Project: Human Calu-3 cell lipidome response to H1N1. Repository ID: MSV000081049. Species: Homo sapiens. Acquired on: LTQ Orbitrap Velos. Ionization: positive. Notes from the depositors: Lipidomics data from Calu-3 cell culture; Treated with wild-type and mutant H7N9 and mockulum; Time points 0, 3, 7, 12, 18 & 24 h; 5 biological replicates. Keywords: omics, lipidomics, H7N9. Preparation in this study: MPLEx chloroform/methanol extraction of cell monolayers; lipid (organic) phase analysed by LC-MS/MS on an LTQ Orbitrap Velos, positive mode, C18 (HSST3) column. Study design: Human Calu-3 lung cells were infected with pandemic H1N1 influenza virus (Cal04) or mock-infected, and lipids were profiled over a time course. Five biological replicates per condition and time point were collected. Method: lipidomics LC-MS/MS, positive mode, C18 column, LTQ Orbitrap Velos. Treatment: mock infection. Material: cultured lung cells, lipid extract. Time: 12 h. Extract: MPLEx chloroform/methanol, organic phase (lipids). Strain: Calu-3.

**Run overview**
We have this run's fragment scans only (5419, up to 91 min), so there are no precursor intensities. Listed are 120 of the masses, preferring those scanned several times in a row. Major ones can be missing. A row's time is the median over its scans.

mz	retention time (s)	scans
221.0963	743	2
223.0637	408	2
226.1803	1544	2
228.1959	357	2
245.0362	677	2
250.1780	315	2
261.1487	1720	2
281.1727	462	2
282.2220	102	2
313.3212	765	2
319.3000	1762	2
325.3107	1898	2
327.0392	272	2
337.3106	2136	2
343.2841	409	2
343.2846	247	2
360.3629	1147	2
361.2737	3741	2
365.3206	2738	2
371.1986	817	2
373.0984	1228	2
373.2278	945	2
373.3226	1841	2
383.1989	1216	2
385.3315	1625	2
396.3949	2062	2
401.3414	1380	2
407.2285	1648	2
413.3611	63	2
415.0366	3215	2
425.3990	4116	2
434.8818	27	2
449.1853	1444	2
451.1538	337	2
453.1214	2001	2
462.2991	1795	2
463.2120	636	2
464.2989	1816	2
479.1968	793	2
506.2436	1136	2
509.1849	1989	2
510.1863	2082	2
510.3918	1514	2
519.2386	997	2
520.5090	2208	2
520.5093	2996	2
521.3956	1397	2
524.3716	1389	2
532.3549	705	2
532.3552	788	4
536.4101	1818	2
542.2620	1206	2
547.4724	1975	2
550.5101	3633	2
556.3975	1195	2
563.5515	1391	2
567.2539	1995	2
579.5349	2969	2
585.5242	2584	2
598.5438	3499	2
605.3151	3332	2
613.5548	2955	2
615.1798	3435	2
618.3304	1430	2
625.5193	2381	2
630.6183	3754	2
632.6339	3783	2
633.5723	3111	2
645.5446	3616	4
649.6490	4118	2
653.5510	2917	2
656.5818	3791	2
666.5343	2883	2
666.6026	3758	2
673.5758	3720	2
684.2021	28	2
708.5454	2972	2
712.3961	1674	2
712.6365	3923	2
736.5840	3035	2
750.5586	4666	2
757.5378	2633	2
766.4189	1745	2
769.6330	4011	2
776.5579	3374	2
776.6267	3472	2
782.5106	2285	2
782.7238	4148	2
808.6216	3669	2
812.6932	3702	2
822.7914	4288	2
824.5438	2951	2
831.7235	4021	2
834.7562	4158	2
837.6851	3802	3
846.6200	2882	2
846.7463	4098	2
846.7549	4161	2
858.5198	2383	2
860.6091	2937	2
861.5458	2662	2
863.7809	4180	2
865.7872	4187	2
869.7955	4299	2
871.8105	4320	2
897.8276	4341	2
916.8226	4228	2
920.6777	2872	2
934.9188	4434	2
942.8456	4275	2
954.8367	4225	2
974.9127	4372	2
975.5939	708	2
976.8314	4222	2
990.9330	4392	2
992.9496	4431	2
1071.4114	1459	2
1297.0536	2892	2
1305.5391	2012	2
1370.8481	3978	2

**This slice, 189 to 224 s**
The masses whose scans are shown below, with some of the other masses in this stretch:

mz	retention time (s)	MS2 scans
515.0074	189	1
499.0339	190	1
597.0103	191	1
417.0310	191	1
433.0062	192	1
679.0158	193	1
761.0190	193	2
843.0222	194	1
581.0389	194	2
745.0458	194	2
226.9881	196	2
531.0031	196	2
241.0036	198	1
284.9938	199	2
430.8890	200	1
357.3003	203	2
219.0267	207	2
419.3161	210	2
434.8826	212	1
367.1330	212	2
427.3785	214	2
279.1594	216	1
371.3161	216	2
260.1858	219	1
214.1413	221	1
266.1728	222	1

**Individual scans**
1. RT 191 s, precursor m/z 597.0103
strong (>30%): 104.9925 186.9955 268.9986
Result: Likely salt cluster ion: C14H21O14Na8+.

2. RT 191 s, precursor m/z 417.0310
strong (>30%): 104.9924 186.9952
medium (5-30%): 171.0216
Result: Ranked ion formulas (unconfirmed): C12H15N2NaO11P+ 0.10; C19H14ClN2O5S+ 0.10. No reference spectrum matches.

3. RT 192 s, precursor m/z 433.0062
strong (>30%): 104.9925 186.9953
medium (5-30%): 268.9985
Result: Likely salt cluster ion: C10H15O10Na6+.

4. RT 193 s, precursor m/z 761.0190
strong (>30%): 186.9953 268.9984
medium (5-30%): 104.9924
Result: Likely salt cluster ion: C18H27O18Na10+.

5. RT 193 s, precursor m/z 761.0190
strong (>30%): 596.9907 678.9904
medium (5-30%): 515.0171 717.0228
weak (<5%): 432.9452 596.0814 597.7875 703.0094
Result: Likely salt cluster ion: C18H27O18Na10+. This scan alone may not settle the call.

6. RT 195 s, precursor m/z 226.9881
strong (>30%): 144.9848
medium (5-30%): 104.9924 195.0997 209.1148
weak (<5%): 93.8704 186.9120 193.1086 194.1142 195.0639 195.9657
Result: Likely salt cluster ion: C4H7O5Na4+.

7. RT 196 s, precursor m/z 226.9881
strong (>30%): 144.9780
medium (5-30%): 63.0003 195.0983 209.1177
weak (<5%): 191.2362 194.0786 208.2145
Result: Likely salt cluster ion: C4H7O5Na4+. This scan alone may not settle the call.

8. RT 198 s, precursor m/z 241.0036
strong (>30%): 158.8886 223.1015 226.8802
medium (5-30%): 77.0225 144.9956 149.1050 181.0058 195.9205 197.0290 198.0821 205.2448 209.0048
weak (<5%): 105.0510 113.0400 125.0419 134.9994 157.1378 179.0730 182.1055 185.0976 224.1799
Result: Likely inorganic or metal-containing ion. This scan alone may not settle the call.

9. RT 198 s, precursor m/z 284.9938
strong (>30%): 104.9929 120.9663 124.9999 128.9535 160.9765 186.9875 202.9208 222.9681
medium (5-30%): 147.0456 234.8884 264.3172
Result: Likely inorganic or metal-containing ion.

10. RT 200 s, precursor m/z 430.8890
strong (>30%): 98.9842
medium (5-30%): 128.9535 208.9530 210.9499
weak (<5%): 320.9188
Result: Likely inorganic or metal-containing ion.

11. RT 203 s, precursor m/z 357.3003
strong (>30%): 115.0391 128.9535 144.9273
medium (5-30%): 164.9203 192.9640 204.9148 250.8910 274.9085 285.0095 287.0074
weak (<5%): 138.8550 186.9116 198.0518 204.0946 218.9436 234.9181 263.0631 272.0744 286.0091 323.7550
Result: Ion C21H41O4+, likely [M+H]+ of C21H40O4; structure open. Some main peaks are unassigned, so the spectrum may be mixed.

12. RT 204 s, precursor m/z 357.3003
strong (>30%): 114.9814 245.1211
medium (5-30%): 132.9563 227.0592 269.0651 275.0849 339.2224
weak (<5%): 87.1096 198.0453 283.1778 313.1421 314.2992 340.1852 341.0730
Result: Tentative composition C21H41O4+. This scan alone may not settle the call. Some main peaks are unassigned, so the spectrum may be mixed.

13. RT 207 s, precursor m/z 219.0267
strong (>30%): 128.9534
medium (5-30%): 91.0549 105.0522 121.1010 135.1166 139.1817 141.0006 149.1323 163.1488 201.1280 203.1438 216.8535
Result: Likely inorganic or metal-containing ion. This scan alone may not settle the call.

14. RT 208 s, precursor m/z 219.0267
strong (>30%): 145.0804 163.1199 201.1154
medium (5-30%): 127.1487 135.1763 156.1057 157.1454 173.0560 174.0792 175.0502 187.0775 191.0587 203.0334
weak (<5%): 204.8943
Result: Likely inorganic or metal-containing ion. This scan alone may not settle the call.

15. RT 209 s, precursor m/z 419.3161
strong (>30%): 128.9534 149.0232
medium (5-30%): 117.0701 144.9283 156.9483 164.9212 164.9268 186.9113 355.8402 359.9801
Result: Tentative composition C26H43O4+. This scan alone may not settle the call. Some main peaks are unassigned, so the spectrum may be mixed.

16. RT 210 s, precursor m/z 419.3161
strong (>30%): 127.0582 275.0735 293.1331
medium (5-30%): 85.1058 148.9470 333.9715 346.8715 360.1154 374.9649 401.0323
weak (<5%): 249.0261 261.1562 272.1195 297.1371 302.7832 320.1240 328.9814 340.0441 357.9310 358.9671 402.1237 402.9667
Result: Tentative composition C26H43O4+. This scan alone may not settle the call. Some main peaks are unassigned, so the spectrum may be mixed.

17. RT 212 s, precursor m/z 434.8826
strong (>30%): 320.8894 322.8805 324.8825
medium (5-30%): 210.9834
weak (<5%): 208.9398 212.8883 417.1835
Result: Likely inorganic or metal-containing ion.

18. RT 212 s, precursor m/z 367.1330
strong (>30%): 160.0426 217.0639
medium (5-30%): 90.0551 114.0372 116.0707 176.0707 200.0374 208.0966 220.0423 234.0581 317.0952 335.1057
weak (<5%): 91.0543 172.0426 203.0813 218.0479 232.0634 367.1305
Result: [M+H]+ of C17H22N2O5S, probably COC(=O)C(NC(=O)Cc1ccccc1)C1NC(C(=O)O)C(C)(C)S1.
Assigned peaks: 367.1305 = C17H23N2O5S+ precursor; 335.1057 = C16H19N2O4S+; 317.0952 = C16H17N2O3S+; 234.0581 = C12H12NO2S+; 232.0634 = C9H14NO4S+; 220.0423 = C11H10NO2S+; 208.0966 = C11H14NO3+; 203.0813 = C11H11N2O2+; 200.0374 = C8H10NO3S+; 176.0707 = C10H10NO2+; 160.0426 = C6H10NO2S+; 116.0707 = C5H10NO2+; 114.0372 = C5H8NS+; 90.0551 = C3H8NO2+
Possible structures for C17H22N2O5S [M+H]+ (probability): COC(=O)C(NC(=O)Cc1ccccc1)C1NC(C(=O)O)C(C)(C)S1 72%; none of these 28%

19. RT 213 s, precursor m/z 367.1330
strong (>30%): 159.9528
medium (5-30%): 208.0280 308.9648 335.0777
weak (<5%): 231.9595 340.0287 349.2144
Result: The ion is C17H23N2O5S+. This scan alone may not settle the call. Some main peaks are unassigned, so the spectrum may be mixed.

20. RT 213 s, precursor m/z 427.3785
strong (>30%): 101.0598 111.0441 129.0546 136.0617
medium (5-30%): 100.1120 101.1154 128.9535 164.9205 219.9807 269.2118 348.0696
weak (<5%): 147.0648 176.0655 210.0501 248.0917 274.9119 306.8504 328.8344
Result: Small ions: 136.0617 C5H6N5+, 129.0546 C6H9O3+, 111.0441 C6H7O2+, 101.0598 C5H9O2+, 100.1120 C6H14N+. Commonly read as 136.0617 (protonated adenine), though other structures fit. No confident formula. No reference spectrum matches.

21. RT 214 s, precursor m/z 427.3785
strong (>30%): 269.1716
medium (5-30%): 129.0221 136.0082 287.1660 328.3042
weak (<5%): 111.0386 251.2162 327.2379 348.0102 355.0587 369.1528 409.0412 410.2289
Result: The ion is C26H51O4+. This scan alone may not settle the call. Some main peaks are unassigned, so the spectrum may be mixed.

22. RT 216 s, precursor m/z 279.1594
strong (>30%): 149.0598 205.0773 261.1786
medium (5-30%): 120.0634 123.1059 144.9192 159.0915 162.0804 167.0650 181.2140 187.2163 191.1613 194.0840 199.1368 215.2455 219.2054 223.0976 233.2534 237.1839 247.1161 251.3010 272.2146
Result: The ion is C16H23O4+. This scan alone may not settle the call. Some main peaks are unassigned, so the spectrum may be mixed.

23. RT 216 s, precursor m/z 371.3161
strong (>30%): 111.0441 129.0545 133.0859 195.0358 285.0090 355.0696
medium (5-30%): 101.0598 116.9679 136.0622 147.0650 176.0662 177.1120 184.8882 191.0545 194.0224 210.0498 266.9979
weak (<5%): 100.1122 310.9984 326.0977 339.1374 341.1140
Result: [M+H]+ of C22H42O4; best candidate, uncertain: Di(2-ethylhexyl) adipate, CCCCC(CC)COC(=O)CCCCC(=O)OCC(CC)CCCC. Likely class: Fatty Acyls.
Assigned peaks: 147.0650 = C6H11O4+; 129.0545 = C6H9O3+; 111.0441 = C6H7O2+; 101.0598 = C5H9O2+
Possible structures for C22H42O4 [M+H]+ (probability): Di(2-ethylhexyl) adipate, CCCCC(CC)COC(=O)CCCCC(=O)OCC(CC)CCCC 63%; Dioctyl adipate, CCCCCCCCOC(=O)CCCCC(=O)OCCCCCCCC 8%; 6-hexadecoxy-6-oxohexanoic acid, CCCCCCCCCCCCCCCCOC(=O)CCCCC(=O)O 3%; none of these 26%

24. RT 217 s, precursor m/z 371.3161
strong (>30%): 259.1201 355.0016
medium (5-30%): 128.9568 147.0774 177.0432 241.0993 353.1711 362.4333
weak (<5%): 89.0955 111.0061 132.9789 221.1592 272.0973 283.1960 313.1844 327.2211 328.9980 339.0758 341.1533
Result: The ion is C22H43O4+. This scan alone may not settle the call. Some main peaks are unassigned, so the spectrum may be mixed.

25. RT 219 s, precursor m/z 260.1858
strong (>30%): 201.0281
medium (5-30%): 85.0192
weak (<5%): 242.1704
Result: The ion is C13H26NO4+. This scan alone may not settle the call. Some main peaks are unassigned, so the spectrum may be mixed.

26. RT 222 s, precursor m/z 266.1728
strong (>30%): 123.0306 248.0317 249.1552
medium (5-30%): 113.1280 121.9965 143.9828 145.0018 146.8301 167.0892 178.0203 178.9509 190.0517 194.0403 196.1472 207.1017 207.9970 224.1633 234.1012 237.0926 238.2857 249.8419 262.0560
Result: The ion is C13H25NNaO3+. This ion alone may not settle the call.

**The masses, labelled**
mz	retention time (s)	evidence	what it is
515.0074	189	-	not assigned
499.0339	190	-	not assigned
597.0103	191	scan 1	probably a salt cluster ion
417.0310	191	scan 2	not assigned
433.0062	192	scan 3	probably a salt cluster ion
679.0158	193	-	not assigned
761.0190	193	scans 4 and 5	probably a salt cluster ion
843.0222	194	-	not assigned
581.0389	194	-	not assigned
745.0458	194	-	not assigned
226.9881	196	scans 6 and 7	probably a salt cluster ion
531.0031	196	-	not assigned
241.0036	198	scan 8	probably an inorganic or metal-containing ion
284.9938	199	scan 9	probably an inorganic or metal-containing ion
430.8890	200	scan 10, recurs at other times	probably an inorganic or metal-containing ion (perhaps background, or a peak's tail)
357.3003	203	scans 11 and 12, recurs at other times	probably C21H40O4 [M+H]+ (the spectrum may be mixed) (perhaps background, or a peak's tail)
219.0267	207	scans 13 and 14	probably an inorganic or metal-containing ion
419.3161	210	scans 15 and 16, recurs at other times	tentatively C26H43O4+ (the spectrum may be mixed) (perhaps background, or a peak's tail)
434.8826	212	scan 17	probably an inorganic or metal-containing ion
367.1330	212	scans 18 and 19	likely COC(=O)C(NC(=O)Cc1ccccc1)C1NC(C(=O)O)C(C)(C)S1, C17H22N2O5S [M+H]+
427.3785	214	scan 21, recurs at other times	probably C26H51O4+ (the spectrum may be mixed) (perhaps background, or a peak's tail)
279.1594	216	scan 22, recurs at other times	probably C16H23O4+ (the spectrum may be mixed) (perhaps background, or a peak's tail)
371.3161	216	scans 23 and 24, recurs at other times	tentatively Di(2-ethylhexyl) adipate, C22H42O4 [M+H]+, usually a lab contaminant (perhaps background, or a peak's tail)
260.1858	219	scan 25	probably C13H26NO4+ (the spectrum may be mixed)
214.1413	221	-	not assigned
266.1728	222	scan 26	probably C13H25NNaO3+